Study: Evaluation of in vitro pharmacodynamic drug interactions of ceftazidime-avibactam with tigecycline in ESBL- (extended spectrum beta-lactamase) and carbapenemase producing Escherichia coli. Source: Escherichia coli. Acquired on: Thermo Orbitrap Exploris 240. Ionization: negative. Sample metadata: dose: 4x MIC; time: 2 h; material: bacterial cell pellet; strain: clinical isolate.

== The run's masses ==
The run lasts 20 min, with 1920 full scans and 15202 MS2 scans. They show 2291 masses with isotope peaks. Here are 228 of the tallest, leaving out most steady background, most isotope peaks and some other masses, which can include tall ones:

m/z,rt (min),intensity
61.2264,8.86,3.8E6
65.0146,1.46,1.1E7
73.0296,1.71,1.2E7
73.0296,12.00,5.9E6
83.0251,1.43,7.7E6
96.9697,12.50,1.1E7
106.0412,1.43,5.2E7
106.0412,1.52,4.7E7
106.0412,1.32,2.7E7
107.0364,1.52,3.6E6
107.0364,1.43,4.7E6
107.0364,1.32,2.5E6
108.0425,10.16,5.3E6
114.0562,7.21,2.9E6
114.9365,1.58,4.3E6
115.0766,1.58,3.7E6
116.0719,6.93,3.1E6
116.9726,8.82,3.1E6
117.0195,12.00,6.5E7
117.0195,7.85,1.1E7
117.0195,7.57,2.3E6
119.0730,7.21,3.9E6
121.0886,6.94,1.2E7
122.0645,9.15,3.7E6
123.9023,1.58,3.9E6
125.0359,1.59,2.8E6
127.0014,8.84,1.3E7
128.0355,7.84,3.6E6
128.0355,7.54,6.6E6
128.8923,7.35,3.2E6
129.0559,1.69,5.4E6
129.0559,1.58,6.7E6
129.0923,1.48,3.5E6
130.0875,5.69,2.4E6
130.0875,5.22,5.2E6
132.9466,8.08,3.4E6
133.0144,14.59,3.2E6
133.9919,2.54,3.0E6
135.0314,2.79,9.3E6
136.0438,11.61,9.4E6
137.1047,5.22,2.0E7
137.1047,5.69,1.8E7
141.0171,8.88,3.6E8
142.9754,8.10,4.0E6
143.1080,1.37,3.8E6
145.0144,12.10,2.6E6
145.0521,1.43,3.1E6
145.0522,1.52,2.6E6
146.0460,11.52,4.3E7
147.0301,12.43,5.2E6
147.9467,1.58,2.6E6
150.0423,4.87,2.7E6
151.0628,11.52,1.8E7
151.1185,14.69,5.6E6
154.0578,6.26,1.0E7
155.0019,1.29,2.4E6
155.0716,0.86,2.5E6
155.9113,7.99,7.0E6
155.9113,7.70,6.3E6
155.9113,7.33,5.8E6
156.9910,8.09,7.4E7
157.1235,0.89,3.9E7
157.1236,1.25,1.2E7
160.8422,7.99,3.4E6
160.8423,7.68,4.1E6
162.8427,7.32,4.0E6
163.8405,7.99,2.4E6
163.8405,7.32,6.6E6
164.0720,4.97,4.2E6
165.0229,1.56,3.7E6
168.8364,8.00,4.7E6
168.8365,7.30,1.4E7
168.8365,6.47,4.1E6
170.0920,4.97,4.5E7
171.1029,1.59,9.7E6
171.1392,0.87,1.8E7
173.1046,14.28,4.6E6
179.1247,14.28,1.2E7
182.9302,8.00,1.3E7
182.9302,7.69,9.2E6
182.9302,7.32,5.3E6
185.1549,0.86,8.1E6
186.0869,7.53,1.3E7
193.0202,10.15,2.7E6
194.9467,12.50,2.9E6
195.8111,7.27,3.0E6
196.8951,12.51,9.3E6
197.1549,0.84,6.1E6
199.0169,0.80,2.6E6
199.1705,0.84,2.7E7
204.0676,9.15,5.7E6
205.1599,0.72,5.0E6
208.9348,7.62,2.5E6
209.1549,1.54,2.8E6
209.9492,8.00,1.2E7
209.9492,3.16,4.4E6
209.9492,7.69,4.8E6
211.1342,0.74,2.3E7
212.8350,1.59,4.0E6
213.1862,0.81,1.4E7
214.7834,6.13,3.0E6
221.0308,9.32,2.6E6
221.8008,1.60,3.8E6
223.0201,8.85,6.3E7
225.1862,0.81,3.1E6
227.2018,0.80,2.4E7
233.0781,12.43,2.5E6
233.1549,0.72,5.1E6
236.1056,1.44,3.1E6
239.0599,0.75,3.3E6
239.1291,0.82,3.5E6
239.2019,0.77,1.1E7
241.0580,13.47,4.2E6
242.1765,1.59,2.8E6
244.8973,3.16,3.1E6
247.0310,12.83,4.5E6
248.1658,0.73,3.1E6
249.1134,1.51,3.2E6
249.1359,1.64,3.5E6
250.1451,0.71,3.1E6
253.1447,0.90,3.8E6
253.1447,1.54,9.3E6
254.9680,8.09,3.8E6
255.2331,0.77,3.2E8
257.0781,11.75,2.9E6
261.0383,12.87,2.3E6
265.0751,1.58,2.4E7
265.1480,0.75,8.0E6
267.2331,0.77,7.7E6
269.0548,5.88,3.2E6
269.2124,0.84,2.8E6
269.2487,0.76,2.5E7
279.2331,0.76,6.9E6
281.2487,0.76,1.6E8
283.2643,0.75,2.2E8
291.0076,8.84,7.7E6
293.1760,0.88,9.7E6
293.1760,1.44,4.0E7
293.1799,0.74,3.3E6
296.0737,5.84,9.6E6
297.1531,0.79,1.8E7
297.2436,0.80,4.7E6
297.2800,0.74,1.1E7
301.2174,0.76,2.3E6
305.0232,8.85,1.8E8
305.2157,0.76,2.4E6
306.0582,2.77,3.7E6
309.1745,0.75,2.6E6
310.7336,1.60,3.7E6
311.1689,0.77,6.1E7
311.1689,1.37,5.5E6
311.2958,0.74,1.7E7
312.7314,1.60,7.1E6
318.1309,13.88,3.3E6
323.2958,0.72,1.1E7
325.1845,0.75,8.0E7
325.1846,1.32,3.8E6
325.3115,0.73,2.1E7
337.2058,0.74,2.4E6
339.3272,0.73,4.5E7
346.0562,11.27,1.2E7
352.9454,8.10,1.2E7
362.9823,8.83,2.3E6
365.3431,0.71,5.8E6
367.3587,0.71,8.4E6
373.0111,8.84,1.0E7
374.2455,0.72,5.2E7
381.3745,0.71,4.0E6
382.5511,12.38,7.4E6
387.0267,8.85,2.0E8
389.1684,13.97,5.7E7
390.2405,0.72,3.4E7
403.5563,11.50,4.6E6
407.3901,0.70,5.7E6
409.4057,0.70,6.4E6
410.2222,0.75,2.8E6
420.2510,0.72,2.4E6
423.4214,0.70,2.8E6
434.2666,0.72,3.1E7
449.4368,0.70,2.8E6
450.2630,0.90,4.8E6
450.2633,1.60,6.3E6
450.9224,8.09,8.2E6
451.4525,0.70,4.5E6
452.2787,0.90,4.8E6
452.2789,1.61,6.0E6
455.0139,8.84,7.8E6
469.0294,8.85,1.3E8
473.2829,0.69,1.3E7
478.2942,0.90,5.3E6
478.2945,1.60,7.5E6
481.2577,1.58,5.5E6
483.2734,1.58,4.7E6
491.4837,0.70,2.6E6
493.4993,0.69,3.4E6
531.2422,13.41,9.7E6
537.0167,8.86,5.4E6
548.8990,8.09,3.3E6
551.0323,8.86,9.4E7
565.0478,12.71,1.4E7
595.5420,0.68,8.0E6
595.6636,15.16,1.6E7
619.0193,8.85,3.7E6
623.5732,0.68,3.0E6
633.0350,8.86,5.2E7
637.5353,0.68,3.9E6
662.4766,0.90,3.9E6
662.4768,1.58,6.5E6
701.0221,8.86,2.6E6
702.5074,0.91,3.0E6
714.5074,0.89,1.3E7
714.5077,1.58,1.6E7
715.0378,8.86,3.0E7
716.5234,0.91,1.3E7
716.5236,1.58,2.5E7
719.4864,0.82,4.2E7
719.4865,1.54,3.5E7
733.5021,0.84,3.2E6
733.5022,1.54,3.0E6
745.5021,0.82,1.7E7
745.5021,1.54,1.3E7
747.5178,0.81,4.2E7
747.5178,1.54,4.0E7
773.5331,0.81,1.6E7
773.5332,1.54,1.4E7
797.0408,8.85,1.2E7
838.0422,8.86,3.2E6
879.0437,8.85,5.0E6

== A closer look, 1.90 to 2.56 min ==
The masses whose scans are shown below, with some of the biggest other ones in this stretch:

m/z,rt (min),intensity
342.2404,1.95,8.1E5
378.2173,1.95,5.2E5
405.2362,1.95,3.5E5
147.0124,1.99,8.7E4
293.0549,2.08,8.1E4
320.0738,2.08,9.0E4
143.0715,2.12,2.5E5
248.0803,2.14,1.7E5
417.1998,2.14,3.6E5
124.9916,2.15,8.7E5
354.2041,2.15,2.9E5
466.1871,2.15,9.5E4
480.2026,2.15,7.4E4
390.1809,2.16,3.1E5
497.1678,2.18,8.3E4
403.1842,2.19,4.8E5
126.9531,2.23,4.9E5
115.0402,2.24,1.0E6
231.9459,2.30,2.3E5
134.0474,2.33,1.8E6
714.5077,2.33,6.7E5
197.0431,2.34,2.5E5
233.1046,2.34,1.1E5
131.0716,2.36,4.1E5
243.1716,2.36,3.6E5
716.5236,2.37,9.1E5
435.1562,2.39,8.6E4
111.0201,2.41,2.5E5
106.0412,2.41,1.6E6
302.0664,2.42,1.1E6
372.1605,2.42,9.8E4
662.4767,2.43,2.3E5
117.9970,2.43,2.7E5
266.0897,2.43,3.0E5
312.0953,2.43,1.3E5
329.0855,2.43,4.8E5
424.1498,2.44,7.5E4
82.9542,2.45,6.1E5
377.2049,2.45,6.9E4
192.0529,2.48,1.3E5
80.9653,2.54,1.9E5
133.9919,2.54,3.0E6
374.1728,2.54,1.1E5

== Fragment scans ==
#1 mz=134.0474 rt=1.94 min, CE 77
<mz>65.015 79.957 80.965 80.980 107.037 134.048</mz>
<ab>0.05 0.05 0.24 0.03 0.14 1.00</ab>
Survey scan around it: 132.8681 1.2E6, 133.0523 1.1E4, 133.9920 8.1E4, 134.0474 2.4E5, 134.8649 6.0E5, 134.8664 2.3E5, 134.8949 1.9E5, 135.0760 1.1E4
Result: The ion is C5H4N5-.

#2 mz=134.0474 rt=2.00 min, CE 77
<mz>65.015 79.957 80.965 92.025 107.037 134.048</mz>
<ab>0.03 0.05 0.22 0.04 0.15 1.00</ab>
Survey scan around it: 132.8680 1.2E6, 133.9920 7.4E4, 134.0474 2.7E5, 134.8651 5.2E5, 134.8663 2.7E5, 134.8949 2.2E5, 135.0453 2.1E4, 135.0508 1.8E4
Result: The ion is C5H4N5-.

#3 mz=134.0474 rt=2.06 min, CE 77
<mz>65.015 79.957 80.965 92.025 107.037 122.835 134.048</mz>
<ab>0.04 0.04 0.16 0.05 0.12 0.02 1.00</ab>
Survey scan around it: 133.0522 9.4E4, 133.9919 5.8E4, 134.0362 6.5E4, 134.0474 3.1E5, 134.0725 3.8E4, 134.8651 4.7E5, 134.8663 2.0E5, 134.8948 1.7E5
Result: The ion is C5H4N5-.

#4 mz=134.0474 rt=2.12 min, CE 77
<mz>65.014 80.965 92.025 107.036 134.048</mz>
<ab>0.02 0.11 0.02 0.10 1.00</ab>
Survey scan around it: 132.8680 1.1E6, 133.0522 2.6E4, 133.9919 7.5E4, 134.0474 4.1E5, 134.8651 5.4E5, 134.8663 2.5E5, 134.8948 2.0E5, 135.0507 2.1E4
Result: The ion is C5H4N5-. Confidence 1.00.
Annotated peaks: 65.014 = C3HN2- (loss of C2H3N3) | 92.025 = C4H2N3- (loss of CH2N2) | 107.036 = C4H3N4- (loss of HCN) | 134.048 = C5H4N5- precursor

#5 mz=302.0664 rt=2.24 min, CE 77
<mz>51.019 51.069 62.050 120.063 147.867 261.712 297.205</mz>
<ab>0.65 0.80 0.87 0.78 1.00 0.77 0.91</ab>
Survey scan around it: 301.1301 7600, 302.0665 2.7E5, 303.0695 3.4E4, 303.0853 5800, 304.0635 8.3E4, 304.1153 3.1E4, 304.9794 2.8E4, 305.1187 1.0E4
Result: Tentative composition C10H13ClN5O4-. Some main peaks are unassigned, so the spectrum may be mixed.

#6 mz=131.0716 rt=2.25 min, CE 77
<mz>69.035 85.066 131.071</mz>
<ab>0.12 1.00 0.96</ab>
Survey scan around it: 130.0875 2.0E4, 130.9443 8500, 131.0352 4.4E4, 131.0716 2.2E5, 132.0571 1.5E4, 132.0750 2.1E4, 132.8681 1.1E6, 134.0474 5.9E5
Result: The ion is C6H11O3-. Confidence 1.00.
Annotated peaks: 69.035 = C4H5O- (loss of C2H6O2) | 85.066 = C5H9O- (loss of CH2O2) | 131.071 = C6H11O3- precursor

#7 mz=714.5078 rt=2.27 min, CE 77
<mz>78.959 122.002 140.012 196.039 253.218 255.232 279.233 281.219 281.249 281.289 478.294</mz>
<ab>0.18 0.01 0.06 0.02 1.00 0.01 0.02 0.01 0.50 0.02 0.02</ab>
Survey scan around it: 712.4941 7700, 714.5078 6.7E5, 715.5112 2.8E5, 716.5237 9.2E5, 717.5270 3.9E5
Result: Fragments are those of a phosphatidylethanolamine. Mass fits PE 16:1_18:1, C39H74NO8P, as [M-H]-.
Annotated peaks: 78.959 = O3P- | 140.012 = C2H7NO4P- | 253.218 = C16H29O2- | 281.249 = C18H33O2-

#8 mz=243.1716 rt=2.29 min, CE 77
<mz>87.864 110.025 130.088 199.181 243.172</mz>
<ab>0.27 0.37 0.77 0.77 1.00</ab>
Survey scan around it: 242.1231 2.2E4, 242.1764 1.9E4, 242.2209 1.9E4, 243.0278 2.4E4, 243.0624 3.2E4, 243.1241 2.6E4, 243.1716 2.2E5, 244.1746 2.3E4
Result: Likely formula C12H24N2O3 ([M-H]-, ion C12H23N2O3-). Confidence 0.99. Class: Carboxylic acids and derivatives.
Annotated peaks: 110.025 = C5H4NO2- | 130.088 = C6H12NO2- | 199.181 = C11H23N2O- (loss of CO2) | 243.172 = C12H23N2O3- precursor
Structure candidates for C12H24N2O3 [M-H]-, most likely first: H-Leu-Ile-OH, CCC(C)C(NC(=O)C(N)CC(C)C)C(=O)O 0.15 | Leucylleucine, CC(C)CC(N)C(=O)NC(CC(C)C)C(=O)O 0.08 | Isoleucylisoleucine, CCC(C)C(N)C(=O)NC(C(=O)O)C(C)CC 0.07 | H-Ile-Leu-OH, CCC(C)C(N)C(=O)NC(CC(C)C)C(=O)O 0.05 | not listed 0.65

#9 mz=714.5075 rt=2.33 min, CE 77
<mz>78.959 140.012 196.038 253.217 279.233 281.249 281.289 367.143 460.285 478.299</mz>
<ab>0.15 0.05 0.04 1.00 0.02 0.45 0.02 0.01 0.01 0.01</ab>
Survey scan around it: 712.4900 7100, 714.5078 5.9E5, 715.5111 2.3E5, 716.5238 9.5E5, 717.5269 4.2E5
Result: [M-H]- of PE 16:1_18:1, C39H74NO8P (rule-based lipid annotation).
Annotated peaks: 78.959 = O3P- | 140.012 = C2H7NO4P- | 253.217 = C16H29O2- | 281.249 = C18H33O2-

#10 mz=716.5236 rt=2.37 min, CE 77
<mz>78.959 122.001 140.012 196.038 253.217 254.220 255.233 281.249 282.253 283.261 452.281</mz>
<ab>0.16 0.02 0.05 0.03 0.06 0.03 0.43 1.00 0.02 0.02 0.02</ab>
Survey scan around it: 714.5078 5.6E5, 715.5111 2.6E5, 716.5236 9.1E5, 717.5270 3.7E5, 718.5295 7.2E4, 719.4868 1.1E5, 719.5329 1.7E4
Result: [M-H]- of PE 16:0_18:1, C39H76NO8P (rule-based lipid annotation).
Annotated peaks: 78.959 = O3P- | 140.012 = C2H7NO4P- | 253.217 = C16H29O2- | 255.233 = C16H31O2- | 281.249 = C18H33O2-

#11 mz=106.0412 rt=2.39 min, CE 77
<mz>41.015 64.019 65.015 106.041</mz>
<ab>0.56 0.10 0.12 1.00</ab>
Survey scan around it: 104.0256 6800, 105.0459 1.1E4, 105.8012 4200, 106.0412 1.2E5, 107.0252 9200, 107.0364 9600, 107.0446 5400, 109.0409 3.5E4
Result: The ion is C5H4N3-. Possibly formed in the source. Confidence 1.00.
Annotated peaks: 64.019 = C4H2N- (loss of CH2N2) | 65.015 = C3HN2- (loss of C2H3N) | 106.041 = C5H4N3- precursor

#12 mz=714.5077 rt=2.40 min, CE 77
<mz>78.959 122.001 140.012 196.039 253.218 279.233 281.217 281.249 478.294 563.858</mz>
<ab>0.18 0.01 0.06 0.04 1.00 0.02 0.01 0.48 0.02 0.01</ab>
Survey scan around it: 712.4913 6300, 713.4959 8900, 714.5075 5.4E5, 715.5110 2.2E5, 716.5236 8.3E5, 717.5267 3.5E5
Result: The fragments point to phosphatidylethanolamine: PE 16:1_18:1, C39H74NO8P, [M-H]-. Chain lengths come from the fragments; sn-positions and double-bond positions are open.
Annotated peaks: 78.959 = O3P- | 140.012 = C2H7NO4P- | 253.218 = C16H29O2- | 281.249 = C18H33O2-

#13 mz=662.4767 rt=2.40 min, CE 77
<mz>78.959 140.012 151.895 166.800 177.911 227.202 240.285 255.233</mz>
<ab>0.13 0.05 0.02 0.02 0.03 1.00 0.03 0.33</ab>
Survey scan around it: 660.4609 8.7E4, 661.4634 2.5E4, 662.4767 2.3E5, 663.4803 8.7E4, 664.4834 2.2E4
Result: Fragments are those of a phosphatidylethanolamine. Mass fits PE 14:0_16:0, C35H70NO8P, as [M-H]-.
Annotated peaks: 78.959 = O3P- | 140.012 = C2H7NO4P- | 227.202 = C14H27O2- | 255.233 = C16H31O2-

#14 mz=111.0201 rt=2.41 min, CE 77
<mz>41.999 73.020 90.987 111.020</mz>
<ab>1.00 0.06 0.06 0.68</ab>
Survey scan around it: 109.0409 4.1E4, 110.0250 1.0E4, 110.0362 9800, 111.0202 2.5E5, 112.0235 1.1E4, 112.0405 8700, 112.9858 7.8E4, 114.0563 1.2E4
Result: The ion is C4H3N2O2-. Confidence 1.00.
Annotated peaks: 41.999 = CNO- (loss of C3H3NO) | 111.020 = C4H3N2O2- precursor

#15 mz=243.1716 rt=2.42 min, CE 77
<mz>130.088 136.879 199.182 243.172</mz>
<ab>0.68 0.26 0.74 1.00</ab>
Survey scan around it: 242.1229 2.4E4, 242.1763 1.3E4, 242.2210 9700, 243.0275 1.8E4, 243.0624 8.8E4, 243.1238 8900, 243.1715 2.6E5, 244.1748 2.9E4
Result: Likely formula C12H24N2O3 ([M-H]-, ion C12H23N2O3-). Confidence 0.99. Class: Carboxylic acids and derivatives.
Annotated peaks: 130.088 = C6H12NO2- | 199.182 = C11H23N2O- (loss of CO2) | 243.172 = C12H23N2O3- precursor
Structure candidates for C12H24N2O3 [M-H]-, most likely first: H-Leu-Ile-OH, CCC(C)C(NC(=O)C(N)CC(C)C)C(=O)O 0.06 | Leucylleucine, CC(C)CC(N)C(=O)NC(CC(C)C)C(=O)O 0.06 | Isoleucylisoleucine, CCC(C)C(N)C(=O)NC(C(=O)O)C(C)CC 0.05 | H-Ile-Leu-OH, CCC(C)C(N)C(=O)NC(CC(C)C)C(=O)O 0.04 | not listed 0.79

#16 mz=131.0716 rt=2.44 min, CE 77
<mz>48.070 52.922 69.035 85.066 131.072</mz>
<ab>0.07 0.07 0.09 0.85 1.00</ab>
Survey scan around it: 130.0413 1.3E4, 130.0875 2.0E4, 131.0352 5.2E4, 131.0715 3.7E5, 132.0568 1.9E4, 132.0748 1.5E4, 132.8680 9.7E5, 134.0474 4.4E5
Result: The ion is C6H11O3-. Confidence 1.00.
Annotated peaks: 69.035 = C4H5O- (loss of C2H6O2) | 85.066 = C5H9O- (loss of CH2O2) | 131.072 = C6H11O3- precursor

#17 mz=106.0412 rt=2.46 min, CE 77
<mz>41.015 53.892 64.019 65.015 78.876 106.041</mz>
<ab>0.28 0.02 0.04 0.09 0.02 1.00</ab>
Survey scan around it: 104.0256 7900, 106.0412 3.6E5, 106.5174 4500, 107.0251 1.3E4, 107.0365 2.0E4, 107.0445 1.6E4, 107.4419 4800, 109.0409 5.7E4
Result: Likely formula C5H5N3 ([M-H]-, ion C5H4N3-). Confidence 0.90.
Annotated peaks: 64.019 = C4H2N- (loss of CH2N2) | 65.015 = C3HN2- (loss of C2H3N) | 106.041 = C5H4N3- precursor
Structure candidates for C5H5N3 [M-H]-, most likely first: 5-ethynyl-1H-imidazol-2-amine, C#Cc1cnc(N)[nH]1 0.11 | CC(CC#N)=NC#N (in silico) 0.04 | not listed 0.85

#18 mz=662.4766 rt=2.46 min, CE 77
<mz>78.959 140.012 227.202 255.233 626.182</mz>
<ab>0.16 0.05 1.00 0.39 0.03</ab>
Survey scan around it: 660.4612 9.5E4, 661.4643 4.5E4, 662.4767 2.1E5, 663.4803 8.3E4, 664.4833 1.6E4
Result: The fragments point to phosphatidylethanolamine: PE 14:0_16:0, C35H70NO8P, [M-H]-.
Annotated peaks: 78.959 = O3P- | 140.012 = C2H7NO4P- | 227.202 = C14H27O2- | 255.233 = C16H31O2-

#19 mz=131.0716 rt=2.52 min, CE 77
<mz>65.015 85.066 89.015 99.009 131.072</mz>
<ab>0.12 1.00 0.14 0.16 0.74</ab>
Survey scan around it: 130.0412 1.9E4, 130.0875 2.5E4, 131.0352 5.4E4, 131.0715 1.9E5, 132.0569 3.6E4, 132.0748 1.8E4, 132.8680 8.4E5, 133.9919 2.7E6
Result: The ion is C6H11O3-. Confidence 0.99.
Annotated peaks: 85.066 = C5H9O- (loss of CH2O2) | 131.072 = C6H11O3- precursor

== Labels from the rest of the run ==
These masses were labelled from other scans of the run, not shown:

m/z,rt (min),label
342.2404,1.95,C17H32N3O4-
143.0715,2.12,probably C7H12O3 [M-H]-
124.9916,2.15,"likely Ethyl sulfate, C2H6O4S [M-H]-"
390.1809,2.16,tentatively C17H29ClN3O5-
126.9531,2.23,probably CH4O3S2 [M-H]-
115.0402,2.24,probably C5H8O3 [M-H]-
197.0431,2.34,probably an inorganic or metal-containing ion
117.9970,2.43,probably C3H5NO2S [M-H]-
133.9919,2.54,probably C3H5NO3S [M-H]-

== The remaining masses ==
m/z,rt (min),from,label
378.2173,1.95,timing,probably [M+Cl]- of the molecule that gives 342.2404 (C17H33N3O4)
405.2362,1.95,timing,probably [M+NO3]- of the molecule that gives 342.2404 (C17H33N3O4)
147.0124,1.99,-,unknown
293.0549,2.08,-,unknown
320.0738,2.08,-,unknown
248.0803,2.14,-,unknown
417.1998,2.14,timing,probably [M+NO3]- of the molecule that gives 390.1809 (tentatively C17H29N3O5)
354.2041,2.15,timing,probably [M-H]- of the molecule that gives 390.1809 (tentatively C17H29N3O5)
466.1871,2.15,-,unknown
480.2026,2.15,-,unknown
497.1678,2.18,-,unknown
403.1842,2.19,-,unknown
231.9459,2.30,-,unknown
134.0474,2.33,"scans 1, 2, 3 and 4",probably C5H4N5-
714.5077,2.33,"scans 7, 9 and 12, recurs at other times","PE 16:1_18:1, C39H74NO8P [M-H]- (perhaps background, or a peak's tail)"
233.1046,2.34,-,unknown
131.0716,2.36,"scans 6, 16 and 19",C6H11O3-
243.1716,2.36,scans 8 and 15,probably C12H24N2O3 [M-H]-
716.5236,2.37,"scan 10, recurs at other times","PE 16:0_18:1, C39H76NO8P [M-H]- (perhaps background, or a peak's tail)"
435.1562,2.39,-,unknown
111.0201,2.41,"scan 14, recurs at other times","C4H3N2O2- (perhaps background, or a peak's tail)"
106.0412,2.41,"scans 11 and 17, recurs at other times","probably C5H5N3 [M-H]- (perhaps background, or a peak's tail)"
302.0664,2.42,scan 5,"tentatively C10H13ClN5O4- (the spectrum may be mixed), which with 266.0897, 312.0953 and 329.0855 fits [M+Cl]- of C10H13N5O4"
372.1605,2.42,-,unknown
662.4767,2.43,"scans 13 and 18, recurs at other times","PE 14:0_16:0, C35H70NO8P [M-H]- (perhaps background, or a peak's tail)"
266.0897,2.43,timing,probably [M-H]- of the molecule that gives 302.0664 (tentatively C10H13N5O4)
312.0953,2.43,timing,probably [M+HCOO]- of the molecule that gives 302.0664 (tentatively C10H13N5O4)
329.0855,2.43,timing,probably [M+NO3]- of the molecule that gives 302.0664 (tentatively C10H13N5O4)
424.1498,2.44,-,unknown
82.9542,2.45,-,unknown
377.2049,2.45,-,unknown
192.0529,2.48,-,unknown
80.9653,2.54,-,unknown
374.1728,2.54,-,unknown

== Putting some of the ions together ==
- At 1.95 min, 3 masses probably come from one molecule, C17H33N3O4: 342.2404 [M-H]-, 378.2173 [M+Cl]- and 405.2362 [M+NO3]-.
- At 2.16 min, 3 masses probably come from one molecule, C17H29N3O5: 390.1809 [M+Cl]-, 354.2041 [M-H]- and 417.1998 [M+NO3]-.
- At 2.42 min, 4 masses probably come from one molecule, C10H13N5O4: 302.0664 [M+Cl]-, 266.0897 [M-H]-, 312.0953 [M+HCOO]- and 329.0855 [M+NO3]-.